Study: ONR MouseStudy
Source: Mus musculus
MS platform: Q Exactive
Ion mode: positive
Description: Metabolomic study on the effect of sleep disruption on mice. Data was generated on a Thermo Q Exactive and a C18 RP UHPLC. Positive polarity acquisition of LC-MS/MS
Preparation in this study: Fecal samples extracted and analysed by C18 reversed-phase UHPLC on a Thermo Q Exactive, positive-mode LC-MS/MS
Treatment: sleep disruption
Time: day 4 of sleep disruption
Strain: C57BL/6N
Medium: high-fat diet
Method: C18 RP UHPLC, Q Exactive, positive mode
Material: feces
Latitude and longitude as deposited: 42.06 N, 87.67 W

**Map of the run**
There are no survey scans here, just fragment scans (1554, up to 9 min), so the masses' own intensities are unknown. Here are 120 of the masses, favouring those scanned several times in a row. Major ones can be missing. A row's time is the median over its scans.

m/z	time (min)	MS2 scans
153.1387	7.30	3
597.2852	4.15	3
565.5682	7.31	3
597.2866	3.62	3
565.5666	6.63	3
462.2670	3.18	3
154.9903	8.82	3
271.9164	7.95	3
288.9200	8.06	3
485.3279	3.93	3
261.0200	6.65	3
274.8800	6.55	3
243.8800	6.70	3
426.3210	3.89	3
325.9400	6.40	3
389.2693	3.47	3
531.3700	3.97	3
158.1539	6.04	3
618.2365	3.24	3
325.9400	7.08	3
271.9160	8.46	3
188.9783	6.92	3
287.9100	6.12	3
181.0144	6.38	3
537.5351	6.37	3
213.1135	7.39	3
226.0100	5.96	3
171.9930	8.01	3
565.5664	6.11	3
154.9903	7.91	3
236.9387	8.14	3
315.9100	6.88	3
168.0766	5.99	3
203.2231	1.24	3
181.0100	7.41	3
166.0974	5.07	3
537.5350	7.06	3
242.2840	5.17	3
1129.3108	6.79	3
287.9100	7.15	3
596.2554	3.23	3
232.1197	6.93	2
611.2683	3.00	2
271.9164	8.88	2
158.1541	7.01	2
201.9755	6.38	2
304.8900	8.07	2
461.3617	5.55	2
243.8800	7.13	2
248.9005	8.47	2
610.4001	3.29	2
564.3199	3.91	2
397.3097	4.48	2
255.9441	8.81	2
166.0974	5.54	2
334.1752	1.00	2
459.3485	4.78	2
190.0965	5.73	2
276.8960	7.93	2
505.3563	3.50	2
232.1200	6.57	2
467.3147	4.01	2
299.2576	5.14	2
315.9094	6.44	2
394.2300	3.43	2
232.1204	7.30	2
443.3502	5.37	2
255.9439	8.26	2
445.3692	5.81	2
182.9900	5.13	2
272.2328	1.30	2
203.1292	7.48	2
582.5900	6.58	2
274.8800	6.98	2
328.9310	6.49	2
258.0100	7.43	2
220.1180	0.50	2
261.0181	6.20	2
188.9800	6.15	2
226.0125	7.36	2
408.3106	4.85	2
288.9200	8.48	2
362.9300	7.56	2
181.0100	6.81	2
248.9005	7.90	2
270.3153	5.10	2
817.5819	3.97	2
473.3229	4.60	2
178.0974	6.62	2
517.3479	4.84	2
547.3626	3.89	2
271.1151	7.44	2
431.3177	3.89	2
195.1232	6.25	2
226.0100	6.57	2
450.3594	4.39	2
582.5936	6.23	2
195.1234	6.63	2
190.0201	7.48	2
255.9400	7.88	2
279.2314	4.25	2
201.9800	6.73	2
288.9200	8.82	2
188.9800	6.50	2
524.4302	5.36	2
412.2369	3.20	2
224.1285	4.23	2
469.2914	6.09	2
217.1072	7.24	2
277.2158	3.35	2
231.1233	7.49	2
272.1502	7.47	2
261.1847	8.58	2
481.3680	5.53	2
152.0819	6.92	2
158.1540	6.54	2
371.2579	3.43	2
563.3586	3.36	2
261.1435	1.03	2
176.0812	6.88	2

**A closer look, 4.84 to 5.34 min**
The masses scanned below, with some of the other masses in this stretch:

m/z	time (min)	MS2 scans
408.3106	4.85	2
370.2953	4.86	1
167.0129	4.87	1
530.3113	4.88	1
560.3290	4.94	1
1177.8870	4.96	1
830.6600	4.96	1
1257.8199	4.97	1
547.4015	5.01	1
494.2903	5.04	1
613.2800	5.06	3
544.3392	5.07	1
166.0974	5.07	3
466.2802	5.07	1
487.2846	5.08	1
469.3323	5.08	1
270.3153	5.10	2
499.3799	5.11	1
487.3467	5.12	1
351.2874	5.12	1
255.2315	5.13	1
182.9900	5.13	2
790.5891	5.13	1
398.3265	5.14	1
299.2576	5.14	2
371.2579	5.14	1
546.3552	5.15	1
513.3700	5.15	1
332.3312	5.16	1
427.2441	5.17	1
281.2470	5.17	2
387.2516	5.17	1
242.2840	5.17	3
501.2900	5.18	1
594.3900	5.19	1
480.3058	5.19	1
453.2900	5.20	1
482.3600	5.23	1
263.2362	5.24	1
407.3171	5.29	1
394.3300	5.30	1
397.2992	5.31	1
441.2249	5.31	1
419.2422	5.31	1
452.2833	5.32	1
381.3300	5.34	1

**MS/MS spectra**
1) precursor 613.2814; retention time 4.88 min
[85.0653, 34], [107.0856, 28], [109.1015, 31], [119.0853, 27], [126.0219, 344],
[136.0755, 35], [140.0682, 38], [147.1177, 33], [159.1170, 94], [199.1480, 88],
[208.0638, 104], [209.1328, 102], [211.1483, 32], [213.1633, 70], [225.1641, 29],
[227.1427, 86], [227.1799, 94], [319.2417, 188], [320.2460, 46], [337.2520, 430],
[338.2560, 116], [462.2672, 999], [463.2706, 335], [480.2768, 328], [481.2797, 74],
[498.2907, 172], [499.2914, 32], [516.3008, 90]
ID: Tentatively 3-Sulfocholyltaurine, CC(CCC(=O)NCCS(=O)(=O)O)C1CCC2C3C(O)CC4CC(OS(=O)(=O)O)CCC4(C)C3CC(O)C12C or a related isomer (C26H45NO10S2, [M+NH4]+). Class: Steroids and steroid derivatives.
Possible structures for C26H45NO10S2 [M+NH4]+ (probability): 0.28 3-Sulfocholyltaurine, CC(CCC(=O)NCCS(=O)(=O)O)C1CCC2C3C(O)CC4CC(OS(=O)(=O)O)CCC4(C)C3CC(O)C12C; 0.14 CC(CCC(=O)NCCS(=O)(=O)O)C1CCC2C3C(OS(=O)(=O)O)CC4CC(O)CCC4(C)C3CC(O)C12C; 0.03 CC(CCC(=O)NCCS(=O)(=O)O)C1CCC2C3C(O)CC4CC(O)CCC4(C)C3CC(OS(=O)(=O)O)C12C (in silico); 0.55 none of these
Assigned peaks: m/z 126.0219 C2H8NO3S+; m/z 159.1170 C12H15+; m/z 199.1480 C15H19+; m/z 208.0638 C7H14NO4S+; m/z 213.1633 C16H21+; m/z 227.1427 C16H19O+; m/z 227.1799 C17H23+; m/z 462.2672 C22H40NO9+; m/z 498.2907 C23H48NO6S2+; m/z 516.3008 C26H46NO7S+

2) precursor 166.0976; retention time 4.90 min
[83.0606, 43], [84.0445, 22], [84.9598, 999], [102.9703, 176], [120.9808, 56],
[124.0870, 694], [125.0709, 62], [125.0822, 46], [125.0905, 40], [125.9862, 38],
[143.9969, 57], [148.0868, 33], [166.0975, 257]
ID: Tentative composition C8H12N3O+. Some main peaks are unassigned, so the spectrum may be mixed.

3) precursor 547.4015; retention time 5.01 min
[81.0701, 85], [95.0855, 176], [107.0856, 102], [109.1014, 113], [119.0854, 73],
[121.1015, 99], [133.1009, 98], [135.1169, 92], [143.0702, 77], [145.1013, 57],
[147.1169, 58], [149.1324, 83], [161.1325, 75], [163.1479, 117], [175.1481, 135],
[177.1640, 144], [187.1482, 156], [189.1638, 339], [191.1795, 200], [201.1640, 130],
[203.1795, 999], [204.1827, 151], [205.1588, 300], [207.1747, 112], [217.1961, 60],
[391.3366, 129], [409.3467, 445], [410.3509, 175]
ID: C33H55O6+; most likely C33H54O6 as [M+H]+. No structure assigned.
Possible structures for C33H54O6 [M+H]+ (probability): 0.08 CC1(C)CCC2(C(=O)OCC(O)CO)CCC3(C)C(=CCC4C5(C)CC(O)C(O)C(C)(C)C5CCC43C)C2C1 (in silico); 0.06 CC1CCC2(C(=O)OCC(O)CO)CCC3(C)C(=CCC4C5(C)CC(O)C(O)C(C)(C)C5CCC43C)C2C1C (in silico); 0.86 none of these
Assigned peaks: m/z 81.0701 C6H9+; m/z 95.0855 C7H11+; m/z 107.0856 C8H11+; m/z 109.1014 C8H13+; m/z 119.0854 C9H11+; m/z 121.1015 C9H13+; m/z 133.1009 C10H13+; m/z 135.1169 C10H15+; m/z 143.0702 C7H11O3+; m/z 145.1013 C11H13+; m/z 147.1169 C11H15+; m/z 149.1324 C11H17+; m/z 161.1325 C12H17+; m/z 163.1479 C12H19+; m/z 175.1481 C13H19+; m/z 177.1640 C13H21+; m/z 187.1482 C14H19+; m/z 189.1638 C14H21+; m/z 191.1795 C14H23+; m/z 201.1640 C15H21+; m/z 203.1795 C15H23+; m/z 205.1588 C14H21O+; m/z 207.1747 C14H23O+; m/z 217.1961 C16H25+; m/z 409.3467 C29H45O+

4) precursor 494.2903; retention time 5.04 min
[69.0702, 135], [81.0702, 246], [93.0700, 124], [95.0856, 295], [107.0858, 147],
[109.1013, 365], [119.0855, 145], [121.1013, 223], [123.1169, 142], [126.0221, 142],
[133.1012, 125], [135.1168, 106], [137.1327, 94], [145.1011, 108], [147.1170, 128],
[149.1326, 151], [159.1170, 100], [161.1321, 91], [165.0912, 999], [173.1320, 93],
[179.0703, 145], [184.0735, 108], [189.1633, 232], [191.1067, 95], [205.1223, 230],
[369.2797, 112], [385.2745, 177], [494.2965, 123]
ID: Precursor ion composition C27H44NO5S+; no structure assigned.
Assigned peaks: m/z 69.0702 C5H9+; m/z 81.0702 C6H9+; m/z 93.0700 C7H9+; m/z 95.0856 C7H11+; m/z 107.0858 C8H11+; m/z 109.1013 C8H13+; m/z 119.0855 C9H11+; m/z 121.1013 C9H13+; m/z 123.1169 C9H15+; m/z 126.0221 C2H8NO3S+; m/z 133.1012 C10H13+; m/z 135.1168 C10H15+; m/z 137.1327 C10H17+; m/z 145.1011 C11H13+; m/z 147.1170 C11H15+; m/z 149.1326 C11H17+; m/z 159.1170 C12H15+; m/z 161.1321 C12H17+; m/z 165.0912 C10H13O2+; m/z 173.1320 C13H17+; m/z 179.0703 C10H11O3+; m/z 189.1633 C14H21+; m/z 191.1067 C12H15O2+; m/z 205.1223 C13H17O2+; m/z 369.2797 C25H37O2+; m/z 385.2745 C25H37O3+; m/z 494.2965 C27H44NO5S+ (precursor)

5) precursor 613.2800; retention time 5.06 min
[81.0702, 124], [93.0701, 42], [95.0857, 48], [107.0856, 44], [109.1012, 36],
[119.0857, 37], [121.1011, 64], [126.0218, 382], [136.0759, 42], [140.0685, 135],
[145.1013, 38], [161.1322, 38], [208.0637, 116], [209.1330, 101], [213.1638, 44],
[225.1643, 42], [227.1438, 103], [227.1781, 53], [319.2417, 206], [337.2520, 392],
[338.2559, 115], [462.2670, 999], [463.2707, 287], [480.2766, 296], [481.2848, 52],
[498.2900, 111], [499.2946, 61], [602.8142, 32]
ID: Tentatively 3-Sulfocholyltaurine, CC(CCC(=O)NCCS(=O)(=O)O)C1CCC2C3C(O)CC4CC(OS(=O)(=O)O)CCC4(C)C3CC(O)C12C or a related isomer (C26H45NO10S2, [M+NH4]+). Class: Steroids and steroid derivatives.
Possible structures for C26H45NO10S2 [M+NH4]+ (probability): 0.28 3-Sulfocholyltaurine, CC(CCC(=O)NCCS(=O)(=O)O)C1CCC2C3C(O)CC4CC(OS(=O)(=O)O)CCC4(C)C3CC(O)C12C; 0.14 CC(CCC(=O)NCCS(=O)(=O)O)C1CCC2C3C(OS(=O)(=O)O)CC4CC(O)CCC4(C)C3CC(O)C12C; 0.03 CC(CCC(=O)NCCS(=O)(=O)O)C1CCC2C3C(O)CC4CC(O)CCC4(C)C3CC(OS(=O)(=O)O)C12C (in silico); 0.55 none of these
Assigned peaks: m/z 81.0702 C6H9+; m/z 93.0701 C7H9+; m/z 95.0857 C7H11+; m/z 107.0856 C8H11+; m/z 121.1011 C9H13+; m/z 126.0218 C2H8NO3S+; m/z 136.0759 C8H10NO+; m/z 208.0637 C7H14NO4S+; m/z 213.1638 C16H21+; m/z 225.1643 C17H21+; m/z 227.1438 C16H19O+; m/z 227.1781 C17H23+; m/z 462.2670 C22H40NO9+; m/z 481.2848 C23H45O8S+; m/z 498.2900 C23H48NO6S2+; m/z 499.2946 C23H47O9S+

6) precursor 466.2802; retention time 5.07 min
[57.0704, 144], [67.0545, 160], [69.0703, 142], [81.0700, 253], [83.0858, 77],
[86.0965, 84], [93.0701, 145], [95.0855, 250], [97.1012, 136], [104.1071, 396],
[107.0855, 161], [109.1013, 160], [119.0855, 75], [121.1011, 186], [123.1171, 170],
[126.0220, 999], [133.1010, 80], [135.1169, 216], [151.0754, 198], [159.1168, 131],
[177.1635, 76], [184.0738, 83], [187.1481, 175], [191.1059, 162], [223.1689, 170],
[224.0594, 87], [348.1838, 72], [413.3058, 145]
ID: Tentative composition C25H40NO7+. This ion alone may not settle the call.
Assigned peaks: m/z 57.0704 C4H9+; m/z 67.0545 C5H7+; m/z 69.0703 C5H9+; m/z 81.0700 C6H9+; m/z 83.0858 C6H11+; m/z 86.0965 C5H12N+; m/z 93.0701 C7H9+; m/z 95.0855 C7H11+; m/z 97.1012 C7H13+; m/z 104.1071 C5H14NO+; m/z 107.0855 C8H11+; m/z 109.1013 C8H13+; m/z 119.0855 C9H11+; m/z 121.1011 C9H13+; m/z 123.1171 C9H15+; m/z 133.1010 C10H13+; m/z 135.1169 C10H15+; m/z 151.0754 C9H11O2+; m/z 159.1168 C12H15+; m/z 177.1635 C13H21+; m/z 187.1481 C14H19+; m/z 191.1059 C12H15O2+; m/z 223.1689 C14H23O2+

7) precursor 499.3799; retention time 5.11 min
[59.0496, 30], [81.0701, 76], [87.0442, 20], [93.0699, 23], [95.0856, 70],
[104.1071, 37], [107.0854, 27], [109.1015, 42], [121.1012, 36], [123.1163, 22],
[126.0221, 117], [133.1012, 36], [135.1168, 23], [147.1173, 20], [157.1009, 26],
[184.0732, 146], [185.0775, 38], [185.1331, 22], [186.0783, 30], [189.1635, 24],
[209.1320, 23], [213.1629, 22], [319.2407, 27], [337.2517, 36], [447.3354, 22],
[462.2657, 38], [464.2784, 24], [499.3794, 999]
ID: Low-mass fragments fit 157.1009 C12H13+, 147.1173 C11H15+, 135.1168 C10H15+, 133.1012 C10H13+, 123.1163 C9H15+, 121.1012 C9H13+, 109.1015 C8H13+, 107.0854 C8H11+, 104.1071 C5H14NO+, 95.0856 C7H11+, 93.0699 C7H9+, 87.0442 C4H7O2+, 81.0701 C6H9+, 59.0496 C3H7O+.

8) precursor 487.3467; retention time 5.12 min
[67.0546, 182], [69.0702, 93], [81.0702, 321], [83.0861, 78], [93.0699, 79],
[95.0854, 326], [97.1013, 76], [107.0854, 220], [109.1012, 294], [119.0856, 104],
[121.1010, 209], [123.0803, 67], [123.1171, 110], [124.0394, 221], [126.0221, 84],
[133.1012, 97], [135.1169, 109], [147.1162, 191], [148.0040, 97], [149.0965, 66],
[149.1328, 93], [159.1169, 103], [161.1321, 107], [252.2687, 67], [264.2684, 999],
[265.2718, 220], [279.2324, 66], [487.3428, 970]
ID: Low-mass fragments fit 161.1321 C12H17+, 159.1169 C12H15+, 149.1328 C11H17+, 149.0965 C10H13O+, 147.1162 C11H15+, 135.1169 C10H15+, 133.1012 C10H13+, 123.1171 C9H15+, 121.1010 C9H13+, 119.0856 C9H11+, 109.1012 C8H13+, 107.0854 C8H11+, 97.1013 C7H13+, 95.0854 C7H11+, 93.0699 C7H9+, 83.0861 C6H11+, 81.0702 C6H9+, 69.0702 C5H9+, 67.0546 C5H7+.

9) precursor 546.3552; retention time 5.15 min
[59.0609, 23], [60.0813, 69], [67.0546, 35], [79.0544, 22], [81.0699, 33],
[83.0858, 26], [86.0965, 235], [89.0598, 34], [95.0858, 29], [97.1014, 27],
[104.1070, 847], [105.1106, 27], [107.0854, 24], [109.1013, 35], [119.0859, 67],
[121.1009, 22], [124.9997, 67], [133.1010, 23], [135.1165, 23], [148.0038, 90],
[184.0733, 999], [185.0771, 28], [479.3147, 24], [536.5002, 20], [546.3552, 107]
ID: lysophosphatidylcholine; LPC 20:3; C28H52NO7P; [M+H]+.
Assigned peaks: m/z 60.0813 C3H10N+; m/z 86.0965 C5H12N+; m/z 104.1070 C5H14NO+; m/z 119.0859 C9H11+; m/z 124.9997 C2H6O4P+; m/z 184.0733 C5H15NO4P+; m/z 546.3552 C28H53NO7P+ (precursor)

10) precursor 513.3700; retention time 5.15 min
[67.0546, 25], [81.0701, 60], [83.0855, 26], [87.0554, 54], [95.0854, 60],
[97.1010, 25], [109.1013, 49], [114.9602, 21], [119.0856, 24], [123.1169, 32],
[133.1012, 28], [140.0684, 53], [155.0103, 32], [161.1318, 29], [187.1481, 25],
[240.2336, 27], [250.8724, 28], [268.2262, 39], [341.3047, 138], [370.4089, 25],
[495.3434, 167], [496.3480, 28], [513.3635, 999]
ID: Low-mass fragments fit 161.1318 C12H17+, 133.1012 C10H13+, 123.1169 C9H15+, 119.0856 C9H11+, 109.1013 C8H13+, 97.1010 C7H13+, 95.0854 C7H11+, 87.0554 C3H7N2O+, 83.0855 C6H11+, 81.0701 C6H9+, 67.0546 C5H7+.

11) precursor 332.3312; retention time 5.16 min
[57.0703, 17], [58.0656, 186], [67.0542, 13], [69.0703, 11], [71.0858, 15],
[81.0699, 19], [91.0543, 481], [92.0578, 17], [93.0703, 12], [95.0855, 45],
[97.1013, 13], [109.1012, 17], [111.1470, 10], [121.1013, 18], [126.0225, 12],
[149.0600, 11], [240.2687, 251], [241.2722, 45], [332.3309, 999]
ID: Likely Benzyl-dimethyl-tetradecylammonium, CCCCCCCCCCCCCC[N+](C)(C)Cc1ccccc1 or a close isomer (C23H42N, [M]+). Class: Benzene and substituted derivatives.
Assigned peaks: m/z 58.0656 C3H8N+; m/z 91.0543 C7H7+; m/z 95.0855 C7H11+; m/z 240.2687 C16H34N+; m/z 332.3309 C23H42N+ (precursor)

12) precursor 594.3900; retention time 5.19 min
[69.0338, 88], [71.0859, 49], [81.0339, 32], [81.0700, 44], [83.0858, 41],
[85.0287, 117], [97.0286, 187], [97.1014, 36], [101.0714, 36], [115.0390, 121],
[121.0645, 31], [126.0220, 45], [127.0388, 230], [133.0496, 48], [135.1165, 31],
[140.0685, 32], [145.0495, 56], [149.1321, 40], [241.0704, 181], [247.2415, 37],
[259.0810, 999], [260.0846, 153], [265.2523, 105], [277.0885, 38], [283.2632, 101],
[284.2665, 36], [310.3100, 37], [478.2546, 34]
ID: Low-mass fragments fit 115.0390 C5H7O3+, 85.0287 C4H5O2+, 69.0338 C4H5O+.

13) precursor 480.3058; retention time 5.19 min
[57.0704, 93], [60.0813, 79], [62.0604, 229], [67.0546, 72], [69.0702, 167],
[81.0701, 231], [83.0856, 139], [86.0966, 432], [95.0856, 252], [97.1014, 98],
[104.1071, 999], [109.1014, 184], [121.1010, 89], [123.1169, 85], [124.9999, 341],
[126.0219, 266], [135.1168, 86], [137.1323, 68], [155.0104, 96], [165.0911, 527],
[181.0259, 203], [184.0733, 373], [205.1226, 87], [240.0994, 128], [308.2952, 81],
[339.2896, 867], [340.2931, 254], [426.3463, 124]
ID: The ion is C23H47NO7P+.
Assigned peaks: m/z 57.0704 C4H9+; m/z 60.0813 C3H10N+; m/z 62.0604 C2H8NO+; m/z 67.0546 C5H7+; m/z 69.0702 C5H9+; m/z 81.0701 C6H9+; m/z 83.0856 C6H11+; m/z 86.0966 C5H12N+; m/z 95.0856 C7H11+; m/z 97.1014 C7H13+; m/z 104.1071 C5H14NO+; m/z 109.1014 C8H13+; m/z 121.1010 C9H13+; m/z 123.1169 C9H15+; m/z 124.9999 C2H6O4P+; m/z 135.1168 C10H15+; m/z 137.1323 C10H17+; m/z 155.0104 C3H8O5P+; m/z 165.0911 C10H13O2+; m/z 181.0259 C5H10O5P+; m/z 184.0733 C5H15NO4P+; m/z 205.1226 C13H17O2+; m/z 240.0994 C8H19NO5P+; m/z 308.2952 C20H38NO+; m/z 339.2896 C21H39O3+

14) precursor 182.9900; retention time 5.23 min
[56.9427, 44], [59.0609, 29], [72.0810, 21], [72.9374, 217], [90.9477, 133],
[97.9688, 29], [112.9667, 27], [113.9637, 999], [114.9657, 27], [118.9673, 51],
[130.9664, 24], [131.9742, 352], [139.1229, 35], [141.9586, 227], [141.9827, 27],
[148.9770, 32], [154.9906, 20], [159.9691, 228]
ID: Likely inorganic or metal-containing ion.

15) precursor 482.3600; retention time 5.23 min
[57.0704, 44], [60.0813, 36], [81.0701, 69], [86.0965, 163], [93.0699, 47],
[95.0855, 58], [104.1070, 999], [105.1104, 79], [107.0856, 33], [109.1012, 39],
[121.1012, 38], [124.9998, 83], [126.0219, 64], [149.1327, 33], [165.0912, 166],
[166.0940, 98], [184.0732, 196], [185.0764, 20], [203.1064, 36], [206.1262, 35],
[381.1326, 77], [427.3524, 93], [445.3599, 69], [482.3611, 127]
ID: C24H52NO6P, [M+H]+: LPC O-16:0 or an isomer (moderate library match).
Assigned peaks: m/z 57.0704 C4H9+; m/z 60.0813 C3H10N+; m/z 86.0965 C5H12N+; m/z 104.1070 C5H14NO+; m/z 124.9998 C2H6O4P+; m/z 184.0732 C5H15NO4P+; m/z 482.3611 C24H53NO6P+ (precursor)

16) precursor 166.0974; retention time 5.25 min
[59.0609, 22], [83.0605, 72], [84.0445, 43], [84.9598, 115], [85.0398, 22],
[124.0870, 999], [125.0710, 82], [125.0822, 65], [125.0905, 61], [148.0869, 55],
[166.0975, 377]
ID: C8H12N3O+; most likely C8H11N3O as [M+H]+. No structure assigned.
Possible structures for C8H11N3O [M+H]+ (probability): 0.09 N-(2,5-dimethylpyrimidin-4-yl)acetamide, CC(=O)Nc1nc(C)ncc1C (in silico); 0.04 CC(=O)Nc1cnc(C)nc1C (in silico); 0.04 CC(=O)Nc1nc(C)cnc1C (in silico); 0.83 none of these
Assigned peaks: m/z 83.0605 C4H7N2+; m/z 84.0445 C4H6NO+; m/z 124.0870 C6H10N3+; m/z 125.0710 C6H9N2O+; m/z 148.0869 C8H10N3+; m/z 166.0975 C8H12N3O+ (precursor)

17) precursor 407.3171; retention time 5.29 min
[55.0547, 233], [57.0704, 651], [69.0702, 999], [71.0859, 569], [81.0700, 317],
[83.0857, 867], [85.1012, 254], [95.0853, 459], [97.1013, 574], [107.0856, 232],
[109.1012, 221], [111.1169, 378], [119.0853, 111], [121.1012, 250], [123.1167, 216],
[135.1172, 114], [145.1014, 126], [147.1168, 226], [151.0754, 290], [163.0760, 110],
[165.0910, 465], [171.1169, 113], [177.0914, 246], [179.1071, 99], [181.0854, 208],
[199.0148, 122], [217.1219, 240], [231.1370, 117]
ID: Tentative composition C25H43O4+.
Assigned peaks: m/z 55.0547 C4H7+; m/z 57.0704 C4H9+; m/z 69.0702 C5H9+; m/z 71.0859 C5H11+; m/z 81.0700 C6H9+; m/z 83.0857 C6H11+; m/z 85.1012 C6H13+; m/z 95.0853 C7H11+; m/z 97.1013 C7H13+; m/z 107.0856 C8H11+; m/z 109.1012 C8H13+; m/z 111.1169 C8H15+; m/z 119.0853 C9H11+; m/z 121.1012 C9H13+; m/z 123.1167 C9H15+; m/z 135.1172 C10H15+; m/z 145.1014 C11H13+; m/z 147.1168 C11H15+; m/z 151.0754 C9H11O2+; m/z 163.0760 C10H11O2+; m/z 165.0910 C10H13O2+; m/z 171.1169 C13H15+; m/z 177.0914 C11H13O2+; m/z 179.1071 C11H15O2+; m/z 181.0854 C10H13O3+; m/z 217.1219 C14H17O2+

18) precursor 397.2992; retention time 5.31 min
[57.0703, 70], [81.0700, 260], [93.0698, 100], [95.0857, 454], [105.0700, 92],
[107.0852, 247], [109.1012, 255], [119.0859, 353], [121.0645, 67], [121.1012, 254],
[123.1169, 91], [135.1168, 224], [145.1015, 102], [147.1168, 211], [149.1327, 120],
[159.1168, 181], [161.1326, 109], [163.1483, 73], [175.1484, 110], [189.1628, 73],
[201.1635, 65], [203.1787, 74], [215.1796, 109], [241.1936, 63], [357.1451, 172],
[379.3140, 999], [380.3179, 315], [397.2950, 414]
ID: Low-mass fragments fit 163.1483 C12H19+, 161.1326 C12H17+, 159.1168 C12H15+, 149.1327 C11H17+, 147.1168 C11H15+, 145.1015 C11H13+, 135.1168 C10H15+, 123.1169 C9H15+, 121.1012 C9H13+, 119.0859 C9H11+, 109.1012 C8H13+, 107.0852 C8H11+, 105.0700 C8H9+, 95.0857 C7H11+, 93.0698 C7H9+, 81.0700 C6H9+, 57.0703 C4H9+.

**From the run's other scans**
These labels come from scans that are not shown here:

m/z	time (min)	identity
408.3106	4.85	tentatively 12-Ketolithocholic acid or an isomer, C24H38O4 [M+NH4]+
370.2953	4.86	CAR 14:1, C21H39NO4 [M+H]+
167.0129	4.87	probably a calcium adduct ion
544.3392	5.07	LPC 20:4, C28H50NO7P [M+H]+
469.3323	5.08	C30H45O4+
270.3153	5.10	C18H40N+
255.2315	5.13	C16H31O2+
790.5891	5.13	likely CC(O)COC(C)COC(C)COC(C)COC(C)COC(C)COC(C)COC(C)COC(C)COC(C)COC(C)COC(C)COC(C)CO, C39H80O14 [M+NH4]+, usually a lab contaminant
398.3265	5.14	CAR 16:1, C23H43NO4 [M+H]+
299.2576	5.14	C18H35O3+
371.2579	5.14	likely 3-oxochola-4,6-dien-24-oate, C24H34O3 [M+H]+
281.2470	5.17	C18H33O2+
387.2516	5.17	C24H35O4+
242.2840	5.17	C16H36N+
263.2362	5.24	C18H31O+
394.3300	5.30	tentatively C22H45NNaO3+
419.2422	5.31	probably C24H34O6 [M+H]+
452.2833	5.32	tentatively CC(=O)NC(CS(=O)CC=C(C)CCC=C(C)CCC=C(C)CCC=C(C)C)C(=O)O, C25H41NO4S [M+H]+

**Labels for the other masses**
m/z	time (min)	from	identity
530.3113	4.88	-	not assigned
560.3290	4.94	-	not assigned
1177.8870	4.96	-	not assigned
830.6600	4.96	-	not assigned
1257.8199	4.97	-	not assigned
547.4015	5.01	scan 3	probably C33H54O6 [M+H]+
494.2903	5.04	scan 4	C27H44NO5S+
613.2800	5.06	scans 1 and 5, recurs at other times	tentatively 3-Sulfocholyltaurine or an isomer, C26H45NO10S2 [M+NH4]+ (perhaps background, or a peak's tail)
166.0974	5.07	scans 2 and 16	probably C8H11N3O [M+H]+
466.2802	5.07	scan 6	tentatively C25H40NO7+
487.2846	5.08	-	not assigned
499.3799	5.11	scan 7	not assigned
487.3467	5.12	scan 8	not assigned
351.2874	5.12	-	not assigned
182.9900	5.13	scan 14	probably an inorganic or metal-containing ion
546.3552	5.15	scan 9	LPC 20:3, C28H52NO7P [M+H]+
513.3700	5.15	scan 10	not assigned
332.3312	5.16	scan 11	likely Benzyl-dimethyl-tetradecylammonium or an isomer, C23H42N [M]+, usually a lab contaminant
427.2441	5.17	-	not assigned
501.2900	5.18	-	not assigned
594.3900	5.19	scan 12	not assigned
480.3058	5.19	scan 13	C23H47NO7P+
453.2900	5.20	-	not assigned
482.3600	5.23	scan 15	tentatively LPC O-16:0 or an isomer, C24H52NO6P [M+H]+
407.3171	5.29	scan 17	tentatively C25H43O4+
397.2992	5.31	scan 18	not assigned
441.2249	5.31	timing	probably [M+Na]+ of the molecule that gives 419.2422 (C24H34O6)
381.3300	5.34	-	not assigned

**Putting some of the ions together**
- At 5.31 min, 2 masses probably come from one molecule, C24H34O6: 419.2422 [M+H]+ and 441.2249 [M+Na]+.